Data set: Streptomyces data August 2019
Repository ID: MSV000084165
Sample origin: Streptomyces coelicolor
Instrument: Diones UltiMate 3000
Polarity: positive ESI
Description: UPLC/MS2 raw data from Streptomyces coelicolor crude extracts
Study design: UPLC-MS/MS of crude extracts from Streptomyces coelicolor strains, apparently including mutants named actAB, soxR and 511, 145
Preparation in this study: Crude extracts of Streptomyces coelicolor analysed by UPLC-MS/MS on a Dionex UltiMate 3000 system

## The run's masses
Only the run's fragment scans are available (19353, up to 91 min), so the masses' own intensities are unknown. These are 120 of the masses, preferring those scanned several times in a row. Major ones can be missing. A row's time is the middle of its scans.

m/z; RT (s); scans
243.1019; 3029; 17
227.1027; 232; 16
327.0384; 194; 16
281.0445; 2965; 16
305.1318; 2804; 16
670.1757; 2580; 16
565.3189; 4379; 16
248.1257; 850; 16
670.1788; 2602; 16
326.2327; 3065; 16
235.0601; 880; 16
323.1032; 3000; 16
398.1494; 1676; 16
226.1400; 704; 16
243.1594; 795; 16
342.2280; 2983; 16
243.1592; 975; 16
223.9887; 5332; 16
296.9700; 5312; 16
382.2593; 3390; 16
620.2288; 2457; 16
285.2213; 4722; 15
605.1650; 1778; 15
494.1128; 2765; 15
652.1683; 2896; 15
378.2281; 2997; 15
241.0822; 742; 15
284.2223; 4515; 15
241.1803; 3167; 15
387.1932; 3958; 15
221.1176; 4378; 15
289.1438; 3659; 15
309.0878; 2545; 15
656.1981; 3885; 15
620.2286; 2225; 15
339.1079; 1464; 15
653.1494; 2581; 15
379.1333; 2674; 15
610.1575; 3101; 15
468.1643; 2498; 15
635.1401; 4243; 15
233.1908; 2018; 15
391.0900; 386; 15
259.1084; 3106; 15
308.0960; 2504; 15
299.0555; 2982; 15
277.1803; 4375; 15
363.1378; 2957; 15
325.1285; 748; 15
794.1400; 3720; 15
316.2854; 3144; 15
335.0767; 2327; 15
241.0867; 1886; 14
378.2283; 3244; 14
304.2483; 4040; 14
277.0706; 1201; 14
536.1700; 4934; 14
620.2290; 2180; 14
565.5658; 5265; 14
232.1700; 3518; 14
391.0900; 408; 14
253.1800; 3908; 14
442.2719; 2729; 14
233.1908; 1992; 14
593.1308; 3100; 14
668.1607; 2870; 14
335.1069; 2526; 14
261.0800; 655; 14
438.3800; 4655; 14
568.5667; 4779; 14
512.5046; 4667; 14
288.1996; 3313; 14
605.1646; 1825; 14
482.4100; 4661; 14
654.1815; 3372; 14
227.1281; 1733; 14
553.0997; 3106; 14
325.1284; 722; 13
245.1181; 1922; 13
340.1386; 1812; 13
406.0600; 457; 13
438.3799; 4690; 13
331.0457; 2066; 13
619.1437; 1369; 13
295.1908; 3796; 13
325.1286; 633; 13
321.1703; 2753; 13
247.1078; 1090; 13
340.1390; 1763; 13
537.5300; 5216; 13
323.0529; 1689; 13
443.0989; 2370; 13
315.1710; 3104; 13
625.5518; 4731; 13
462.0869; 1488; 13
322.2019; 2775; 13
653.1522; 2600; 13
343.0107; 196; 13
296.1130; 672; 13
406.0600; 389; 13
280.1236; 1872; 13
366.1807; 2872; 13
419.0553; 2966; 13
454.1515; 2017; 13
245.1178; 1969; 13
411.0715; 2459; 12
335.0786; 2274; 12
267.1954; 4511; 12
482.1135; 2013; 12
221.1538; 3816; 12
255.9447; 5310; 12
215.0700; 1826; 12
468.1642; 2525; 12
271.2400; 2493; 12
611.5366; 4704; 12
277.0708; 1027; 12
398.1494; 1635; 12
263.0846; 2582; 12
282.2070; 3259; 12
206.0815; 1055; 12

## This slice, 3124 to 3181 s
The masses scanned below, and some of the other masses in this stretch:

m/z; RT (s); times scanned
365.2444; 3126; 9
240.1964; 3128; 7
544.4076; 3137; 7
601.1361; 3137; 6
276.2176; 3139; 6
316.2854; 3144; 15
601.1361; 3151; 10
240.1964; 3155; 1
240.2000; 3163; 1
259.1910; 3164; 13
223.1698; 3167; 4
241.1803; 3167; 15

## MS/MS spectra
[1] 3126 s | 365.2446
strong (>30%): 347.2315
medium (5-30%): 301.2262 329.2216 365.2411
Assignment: C20H33N2O4+; most likely C20H32N2O4 as [M+H]+. No structure assigned.
Peak formulas, by exact mass: 301.2262: C19H29N2O+ loss of CH2O2 + H2O; 329.2216: C20H29N2O2+ loss of 2 H2O; 347.2315: C20H31N2O3+ loss of H2O; 365.2411: C20H33N2O4+ precursor
Possible structures for C20H32N2O4 [M+H]+ (probability): O=C(O)C1CC(C2CC(C(=O)O)C3CCCCC3N2)NC2CCCCC21: 7%; O=C(O)CCCCCCCCCCCCCC(=O)Nc1ncccc1O (in silico): 4%; none of these: 89%

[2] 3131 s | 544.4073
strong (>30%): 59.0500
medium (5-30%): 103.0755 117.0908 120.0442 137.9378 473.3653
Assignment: C26H58NO10+; most likely C26H54O10 as [M+NH4]+. No structure assigned. Likely class: Organooxygen compounds.
Peak formulas, by exact mass: 59.0500: C3H7O+; 103.0755: C5H11O2+; 117.0908: C6H13O2+
Possible structures for C26H54O10 [M+NH4]+ (probability): CC(O)COC(C)COC(C)COC(C)COC(C)COC(C)COC(C)COC(C)COCCO (in silico): 13%; CC(CO)OCC(C)OCC(C)OCC(C)OCC(C)OCC(C)OCC(C)OCC(C)OCCO (in silico): 7%; none of these: 80%

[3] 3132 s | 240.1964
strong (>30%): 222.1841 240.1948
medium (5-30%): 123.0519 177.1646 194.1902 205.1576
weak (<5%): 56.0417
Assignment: C14H26NO2+; most likely C14H25NO2 as [M+H]+. No structure assigned.
Peak formulas, by exact mass: 194.1902: C13H24N+ loss of CH2O2; 205.1576: C14H21O+ loss of H2O + NH3; 222.1841: C14H24NO+ loss of H2O; 240.1948: C14H26NO2+ precursor

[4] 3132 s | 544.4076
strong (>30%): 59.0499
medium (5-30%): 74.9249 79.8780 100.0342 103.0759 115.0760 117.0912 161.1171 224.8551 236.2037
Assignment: C26H58NO10+; most likely C26H54O10 as [M+NH4]+. No structure assigned.
Peak formulas, by exact mass: 59.0499: C3H7O+; 103.0759: C5H11O2+; 115.0760: C6H11O2+; 117.0912: C6H13O2+; 161.1171: C8H17O3+
Possible structures for C26H54O10 [M+NH4]+ (probability): CC(O)COC(C)COC(C)COC(C)COC(C)COC(C)COC(C)COC(C)COCCO (in silico): 13%; CC(CO)OCC(C)OCC(C)OCC(C)OCC(C)OCC(C)OCC(C)OCC(C)OCCO (in silico): 7%; none of these: 80%

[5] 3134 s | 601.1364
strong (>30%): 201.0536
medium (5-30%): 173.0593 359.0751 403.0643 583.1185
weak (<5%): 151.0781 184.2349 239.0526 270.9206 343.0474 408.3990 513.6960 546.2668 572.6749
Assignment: C32H25O12+; most likely C32H24O12 as [M+H]+. No structure assigned. A better scan would help confirm this.
Peak formulas, by exact mass: 173.0593: C11H9O2+; 201.0536: C12H9O3+; 359.0751: C18H15O8+; 403.0643: C19H15O10+ loss of C13H10O2

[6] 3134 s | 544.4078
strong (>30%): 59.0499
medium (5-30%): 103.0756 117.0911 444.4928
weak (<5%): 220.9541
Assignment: C26H58NO10+; most likely C26H54O10 as [M+NH4]+. No structure assigned. Likely class: Organooxygen compounds.
Peak formulas, by exact mass: 59.0499: C3H7O+; 103.0756: C5H11O2+; 117.0911: C6H13O2+
Possible structures for C26H54O10 [M+NH4]+ (probability): CC(O)COC(C)COC(C)COC(C)COC(C)COC(C)COC(C)COC(C)COCCO (in silico): 13%; CC(CO)OCC(C)OCC(C)OCC(C)OCC(C)OCC(C)OCC(C)OCC(C)OCCO (in silico): 7%; none of these: 80%

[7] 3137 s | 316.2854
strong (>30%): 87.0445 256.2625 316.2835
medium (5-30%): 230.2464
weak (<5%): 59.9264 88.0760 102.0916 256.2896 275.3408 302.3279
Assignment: [M+H]+ of C18H37NO3; a weak lead is 2-[dodecyl(2-hydroxyethyl)amino]ethyl acetate, CCCCCCCCCCCCN(CCO)CCOC(C)=O or something close to it.
Peak formulas, by exact mass: 87.0445: C4H7O2+; 230.2464: C14H32NO+ loss of C4H6O2; 256.2625: C16H34NO+ loss of C2H4O2; 316.2835: C18H38NO3+ precursor

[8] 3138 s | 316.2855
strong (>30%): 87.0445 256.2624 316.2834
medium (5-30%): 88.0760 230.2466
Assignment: [M+H]+ of C18H37NO3; a weak lead is 2-[dodecyl(2-hydroxyethyl)amino]ethyl acetate, CCCCCCCCCCCCN(CCO)CCOC(C)=O or something close to it.
Peak formulas, by exact mass: 87.0445: C4H7O2+; 88.0760: C4H10NO+; 230.2466: C14H32NO+ loss of C4H6O2; 256.2624: C16H34NO+ loss of C2H4O2; 316.2834: C18H38NO3+ precursor

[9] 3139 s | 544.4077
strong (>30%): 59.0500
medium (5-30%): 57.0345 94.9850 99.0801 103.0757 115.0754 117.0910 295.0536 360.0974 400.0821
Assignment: C26H58NO10+; most likely C26H54O10 as [M+NH4]+. No structure assigned. Likely class: Organooxygen compounds.
Peak formulas, by exact mass: 59.0500: C3H7O+; 99.0801: C6H11O+; 103.0757: C5H11O2+; 115.0754: C6H11O2+; 117.0910: C6H13O2+
Possible structures for C26H54O10 [M+NH4]+ (probability): CC(O)COC(C)COC(C)COC(C)COC(C)COC(C)COC(C)COC(C)COCCO (in silico): 13%; CC(CO)OCC(C)OCC(C)OCC(C)OCC(C)OCC(C)OCC(C)OCC(C)OCCO (in silico): 7%; none of these: 80%

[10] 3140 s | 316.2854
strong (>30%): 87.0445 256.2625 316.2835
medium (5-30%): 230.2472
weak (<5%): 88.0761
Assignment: [M+H]+ of C18H37NO3; a weak lead is 2-[dodecyl(2-hydroxyethyl)amino]ethyl acetate, CCCCCCCCCCCCN(CCO)CCOC(C)=O or something close to it.
Peak formulas, by exact mass: 87.0445: C4H7O2+; 230.2472: C14H32NO+ loss of C4H6O2; 256.2625: C16H34NO+ loss of C2H4O2; 316.2835: C18H38NO3+ precursor

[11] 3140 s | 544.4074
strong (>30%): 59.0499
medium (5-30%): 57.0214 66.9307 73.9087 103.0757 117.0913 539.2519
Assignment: C26H58NO10+; most likely C26H54O10 as [M+NH4]+. No structure assigned.
Peak formulas, by exact mass: 59.0499: C3H7O+; 103.0757: C5H11O2+; 117.0913: C6H13O2+
Possible structures for C26H54O10 [M+NH4]+ (probability): CC(O)COC(C)COC(C)COC(C)COC(C)COC(C)COC(C)COC(C)COCCO (in silico): 13%; CC(CO)OCC(C)OCC(C)OCC(C)OCC(C)OCC(C)OCC(C)OCC(C)OCCO (in silico): 7%; none of these: 80%

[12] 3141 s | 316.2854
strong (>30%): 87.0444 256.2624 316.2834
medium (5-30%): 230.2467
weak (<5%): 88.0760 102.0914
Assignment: [M+H]+ of C18H37NO3; a weak lead is 2-[dodecyl(2-hydroxyethyl)amino]ethyl acetate, CCCCCCCCCCCCN(CCO)CCOC(C)=O or something close to it.
Peak formulas, by exact mass: 87.0444: C4H7O2+; 88.0760: C4H10NO+; 102.0914: C5H12NO+; 230.2467: C14H32NO+ loss of C4H6O2; 256.2624: C16H34NO+ loss of C2H4O2; 316.2834: C18H38NO3+ precursor

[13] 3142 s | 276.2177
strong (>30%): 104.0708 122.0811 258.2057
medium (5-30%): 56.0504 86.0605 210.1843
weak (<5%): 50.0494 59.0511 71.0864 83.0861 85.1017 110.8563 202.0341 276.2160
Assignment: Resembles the [M+H]+ spectrum of Thr-C10:0 (CCCCCCCCCC(=O)NC(C(=O)O)C(C)O, m/z 274.2013); the precursor differs by +H2. 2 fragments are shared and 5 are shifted. Ion C14H30NO4+, neutral C14H29NO4. The formula is firmer than the structure.
Peak formulas, by exact mass: 83.0861: C6H11+ loss of C8H19NO4; 85.1017: C6H13+ loss of C8H17NO4; 86.0605: C4H8NO+ loss of C10H22O3; 104.0708: C4H10NO2+ loss of C10H20O2; 122.0811: C4H12NO3+ loss of C10H18O; 210.1843: C13H24NO+; 258.2057: C14H28NO3+ loss of H2O; 276.2160: C14H30NO4+ precursor

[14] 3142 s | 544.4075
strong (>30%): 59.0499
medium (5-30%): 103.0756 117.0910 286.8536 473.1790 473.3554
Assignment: C26H58NO10+; most likely C26H54O10 as [M+NH4]+. No structure assigned.
Peak formulas, by exact mass: 59.0499: C3H7O+; 103.0756: C5H11O2+; 117.0910: C6H13O2+
Possible structures for C26H54O10 [M+NH4]+ (probability): CC(O)COC(C)COC(C)COC(C)COC(C)COC(C)COC(C)COC(C)COCCO (in silico): 13%; CC(CO)OCC(C)OCC(C)OCC(C)OCC(C)OCC(C)OCC(C)OCC(C)OCCO (in silico): 7%; none of these: 80%

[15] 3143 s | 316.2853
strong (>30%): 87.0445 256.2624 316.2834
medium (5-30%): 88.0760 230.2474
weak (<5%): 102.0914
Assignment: [M+H]+ of C18H37NO3; a weak lead is 2-[dodecyl(2-hydroxyethyl)amino]ethyl acetate, CCCCCCCCCCCCN(CCO)CCOC(C)=O or something close to it.
Peak formulas, by exact mass: 87.0445: C4H7O2+; 88.0760: C4H10NO+; 102.0914: C5H12NO+; 230.2474: C14H32NO+ loss of C4H6O2; 256.2624: C16H34NO+ loss of C2H4O2; 316.2834: C18H38NO3+ precursor

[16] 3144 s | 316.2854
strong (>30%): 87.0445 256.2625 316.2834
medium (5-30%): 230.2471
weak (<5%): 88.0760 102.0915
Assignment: [M+H]+ of C18H37NO3; a weak lead is 2-[dodecyl(2-hydroxyethyl)amino]ethyl acetate, CCCCCCCCCCCCN(CCO)CCOC(C)=O or something close to it.
Peak formulas, by exact mass: 87.0445: C4H7O2+; 88.0760: C4H10NO+; 230.2471: C14H32NO+ loss of C4H6O2; 256.2625: C16H34NO+ loss of C2H4O2; 316.2834: C18H38NO3+ precursor

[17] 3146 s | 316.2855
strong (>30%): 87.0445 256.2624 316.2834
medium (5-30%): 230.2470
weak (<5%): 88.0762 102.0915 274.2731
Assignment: [M+H]+ of C18H37NO3; a weak lead is 2-[dodecyl(2-hydroxyethyl)amino]ethyl acetate, CCCCCCCCCCCCN(CCO)CCOC(C)=O or something close to it.
Peak formulas, by exact mass: 87.0445: C4H7O2+; 88.0762: C4H10NO+; 102.0915: C5H12NO+; 230.2470: C14H32NO+ loss of C4H6O2; 256.2624: C16H34NO+ loss of C2H4O2; 316.2834: C18H38NO3+ precursor

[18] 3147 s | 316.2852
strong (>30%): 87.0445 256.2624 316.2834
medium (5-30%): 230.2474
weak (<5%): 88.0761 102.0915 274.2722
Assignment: [M+H]+ of C18H37NO3; a weak lead is 2-[dodecyl(2-hydroxyethyl)amino]ethyl acetate, CCCCCCCCCCCCN(CCO)CCOC(C)=O or something close to it.
Peak formulas, by exact mass: 87.0445: C4H7O2+; 88.0761: C4H10NO+; 230.2474: C14H32NO+ loss of C4H6O2; 256.2624: C16H34NO+ loss of C2H4O2; 316.2834: C18H38NO3+ precursor

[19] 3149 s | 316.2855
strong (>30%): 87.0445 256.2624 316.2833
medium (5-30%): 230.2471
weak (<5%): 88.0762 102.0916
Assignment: [M+H]+ of C18H37NO3; a weak lead is 2-[dodecyl(2-hydroxyethyl)amino]ethyl acetate, CCCCCCCCCCCCN(CCO)CCOC(C)=O or something close to it.
Peak formulas, by exact mass: 87.0445: C4H7O2+; 88.0762: C4H10NO+; 102.0916: C5H12NO+; 230.2471: C14H32NO+ loss of C4H6O2; 256.2624: C16H34NO+ loss of C2H4O2; 316.2833: C18H38NO3+ precursor

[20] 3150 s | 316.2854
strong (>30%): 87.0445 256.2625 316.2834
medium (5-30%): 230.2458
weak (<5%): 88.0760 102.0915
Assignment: [M+H]+ of C18H37NO3; a weak lead is 2-[dodecyl(2-hydroxyethyl)amino]ethyl acetate, CCCCCCCCCCCCN(CCO)CCOC(C)=O or something close to it.
Peak formulas, by exact mass: 87.0445: C4H7O2+; 88.0760: C4H10NO+; 102.0915: C5H12NO+; 256.2625: C16H34NO+ loss of C2H4O2; 316.2834: C18H38NO3+ precursor

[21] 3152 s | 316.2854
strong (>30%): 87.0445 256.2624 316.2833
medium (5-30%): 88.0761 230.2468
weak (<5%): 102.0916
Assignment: [M+H]+ of C18H37NO3; a weak lead is 2-[dodecyl(2-hydroxyethyl)amino]ethyl acetate, CCCCCCCCCCCCN(CCO)CCOC(C)=O or something close to it.
Peak formulas, by exact mass: 87.0445: C4H7O2+; 88.0761: C4H10NO+; 230.2468: C14H32NO+ loss of C4H6O2; 256.2624: C16H34NO+ loss of C2H4O2; 316.2833: C18H38NO3+ precursor

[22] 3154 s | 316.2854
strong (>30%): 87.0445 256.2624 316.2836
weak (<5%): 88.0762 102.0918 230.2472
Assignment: [M+H]+ of C18H37NO3; a weak lead is 2-[dodecyl(2-hydroxyethyl)amino]ethyl acetate, CCCCCCCCCCCCN(CCO)CCOC(C)=O or something close to it.
Peak formulas, by exact mass: 87.0445: C4H7O2+; 88.0762: C4H10NO+; 256.2624: C16H34NO+ loss of C2H4O2; 316.2836: C18H38NO3+ precursor

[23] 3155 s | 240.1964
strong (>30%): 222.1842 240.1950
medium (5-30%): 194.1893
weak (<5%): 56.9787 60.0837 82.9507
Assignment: The ion is C14H26NO2+.
Peak formulas, by exact mass: 194.1893: C13H24N+ loss of CH2O2; 222.1842: C14H24NO+ loss of H2O; 240.1950: C14H26NO2+ precursor

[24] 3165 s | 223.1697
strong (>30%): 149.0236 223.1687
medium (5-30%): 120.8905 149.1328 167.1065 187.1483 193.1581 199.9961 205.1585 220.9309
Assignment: Ion formula probably C14H23O2+.

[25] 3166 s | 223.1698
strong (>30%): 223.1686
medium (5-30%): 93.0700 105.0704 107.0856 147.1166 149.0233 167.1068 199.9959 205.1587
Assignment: The ion is C14H23O2+. A better scan would help confirm this.
Peak formulas, by exact mass: 93.0700: C7H9+ loss of C7H14O2; 105.0704: C8H9+ loss of C6H14O2; 107.0856: C8H11+ loss of C6H12O2; 147.1166: C11H15+ loss of C3H8O2; 167.1068: C10H15O2+ loss of C4H8; 205.1587: C14H21O+ loss of H2O; 223.1686: C14H23O2+ precursor

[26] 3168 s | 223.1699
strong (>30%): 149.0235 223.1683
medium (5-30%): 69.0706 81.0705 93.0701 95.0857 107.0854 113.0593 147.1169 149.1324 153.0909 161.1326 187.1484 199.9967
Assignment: C14H23O2+; most likely C14H22O2 as [M+H]+. No structure assigned.
Peak formulas, by exact mass: 69.0706: C5H9+ loss of C9H14O2; 81.0705: C6H9+ loss of C8H14O2; 93.0701: C7H9+ loss of C7H14O2; 95.0857: C7H11+ loss of C7H12O2; 107.0854: C8H11+ loss of C6H12O2; 113.0593: C6H9O2+ loss of C8H14; 147.1169: C11H15+ loss of C3H8O2; 149.1324: C11H17+ loss of C3H6O2; 153.0909: C9H13O2+ loss of C5H10; 161.1326: C12H17+ loss of C2H6O2; 187.1484: C14H19+ loss of 2 H2O; 223.1683: C14H23O2+ precursor
Possible structures for C14H22O2 [M+H]+ (probability): CC1C(=O)OC2CC(C)(C3CCC3)CCC21: 25%; CC=CCC1(C)CCC2C(C1)OC(=O)C2C: 6%; 2,6,6-trimethyl-8-oxatricyclo[5.4.1.01,5]dodecan-9-one, CC1CCC2C(C)(C)C3CC12CCC(=O)O3: 5%; CC12CCC3CCCCC3(C)C1CC(=O)O2: 4%; none of these: 60%

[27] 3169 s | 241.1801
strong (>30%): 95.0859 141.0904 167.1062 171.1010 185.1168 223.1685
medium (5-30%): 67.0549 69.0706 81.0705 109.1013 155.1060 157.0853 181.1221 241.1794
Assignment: The ion is C14H25O3+.
Peak formulas, by exact mass: 67.0549: C5H7+ loss of C9H18O3; 69.0706: C5H9+ loss of C9H16O3; 81.0705: C6H9+ loss of C8H16O3; 95.0859: C7H11+ loss of C7H14O3; 109.1013: C8H13+ loss of C6H12O3; 141.0904: C8H13O2+ loss of C6H12O; 155.1060: C9H15O2+ loss of C5H10O; 157.0853: C8H13O3+ loss of C6H12; 167.1062: C10H15O2+ loss of C4H10O; 171.1010: C9H15O3+ loss of C5H10; 181.1221: C11H17O2+ loss of C3H8O; 185.1168: C10H17O3+ loss of C4H8; 223.1685: C14H23O2+ loss of H2O; 241.1794: C14H25O3+ precursor

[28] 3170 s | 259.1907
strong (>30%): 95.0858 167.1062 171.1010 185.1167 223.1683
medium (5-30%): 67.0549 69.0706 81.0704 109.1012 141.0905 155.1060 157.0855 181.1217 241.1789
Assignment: C14H27O4+; most likely C14H26O4 as [M+H]+. No structure assigned.
Peak formulas, by exact mass: 67.0549: C5H7+ loss of C9H20O4; 69.0706: C5H9+ loss of C9H18O4; 81.0704: C6H9+ loss of C8H18O4; 95.0858: C7H11+ loss of C7H16O4; 109.1012: C8H13+ loss of C6H14O4; 141.0905: C8H13O2+ loss of C6H14O2; 155.1060: C9H15O2+ loss of C5H12O2; 157.0855: C8H13O3+ loss of C6H14O; 171.1010: C9H15O3+ loss of C5H12O; 181.1217: C11H17O2+; 185.1167: C10H17O3+ loss of C4H10O; 223.1683: C14H23O2+ loss of 2 H2O; 241.1789: C14H25O3+ loss of H2O

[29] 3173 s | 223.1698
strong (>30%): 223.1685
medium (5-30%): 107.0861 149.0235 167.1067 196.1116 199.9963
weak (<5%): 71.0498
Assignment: The ion is C14H23O2+. A better scan would help confirm this.

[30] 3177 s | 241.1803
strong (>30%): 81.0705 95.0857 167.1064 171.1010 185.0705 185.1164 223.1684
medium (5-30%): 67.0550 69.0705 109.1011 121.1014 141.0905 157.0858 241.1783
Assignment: C14H25O3+; most likely C14H24O3 as [M+H]+. No structure assigned.
Peak formulas, by exact mass: 67.0550: C5H7+ loss of C9H18O3; 69.0705: C5H9+ loss of C9H16O3; 81.0705: C6H9+ loss of C8H16O3; 95.0857: C7H11+ loss of C7H14O3; 109.1011: C8H13+ loss of C6H12O3; 121.1014: C9H13+ loss of C5H12O3; 141.0905: C8H13O2+ loss of C6H12O; 157.0858: C8H13O3+ loss of C6H12; 167.1064: C10H15O2+ loss of C4H10O; 171.1010: C9H15O3+ loss of C5H10; 185.1164: C10H17O3+ loss of C4H8; 223.1684: C14H23O2+ loss of H2O; 241.1783: C14H25O3+ precursor

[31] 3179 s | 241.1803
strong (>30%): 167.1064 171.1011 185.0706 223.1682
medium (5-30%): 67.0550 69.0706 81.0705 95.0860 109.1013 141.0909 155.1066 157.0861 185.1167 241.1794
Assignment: C14H25O3+; most likely C14H24O3 as [M+H]+. No structure assigned.
Peak formulas, by exact mass: 67.0550: C5H7+ loss of C9H18O3; 69.0706: C5H9+ loss of C9H16O3; 81.0705: C6H9+ loss of C8H16O3; 95.0860: C7H11+ loss of C7H14O3; 109.1013: C8H13+ loss of C6H12O3; 141.0909: C8H13O2+ loss of C6H12O; 155.1066: C9H15O2+ loss of C5H10O; 157.0861: C8H13O3+ loss of C6H12; 167.1064: C10H15O2+ loss of C4H10O; 171.1011: C9H15O3+ loss of C5H10; 185.1167: C10H17O3+ loss of C4H8; 223.1682: C14H23O2+ loss of H2O; 241.1794: C14H25O3+ precursor

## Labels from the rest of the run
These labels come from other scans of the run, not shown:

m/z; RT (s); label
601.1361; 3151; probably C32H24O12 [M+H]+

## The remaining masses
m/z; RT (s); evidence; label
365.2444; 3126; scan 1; probably C20H32N2O4 [M+H]+
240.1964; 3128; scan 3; probably C14H25NO2 [M+H]+
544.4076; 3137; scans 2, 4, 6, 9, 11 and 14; probably C26H54O10 [M+NH4]+
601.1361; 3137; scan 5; probably C32H24O12 [M+H]+
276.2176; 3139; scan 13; probably C14H29NO4 [M+H]+
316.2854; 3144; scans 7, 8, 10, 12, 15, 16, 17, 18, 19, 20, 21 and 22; tentatively 2-[dodecyl(2-hydroxyethyl)amino]ethyl acetate or an isomer, C18H37NO3 [M+H]+, usually a lab contaminant
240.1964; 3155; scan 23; C14H26NO2+
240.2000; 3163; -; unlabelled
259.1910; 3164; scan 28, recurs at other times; probably C14H26O4 [M+H]+ (perhaps background, or a peak's tail)
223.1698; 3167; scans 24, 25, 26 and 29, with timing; probably [M+H-H2O]+ of the molecule that gives 241.1803 (C14H24O3)
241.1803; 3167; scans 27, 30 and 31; probably C14H24O3 [M+H]+

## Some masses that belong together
- At 3167 s, 2 masses probably come from one molecule, C14H24O3: 241.1803 [M+H]+ and 223.1698 [M+H-H2O]+.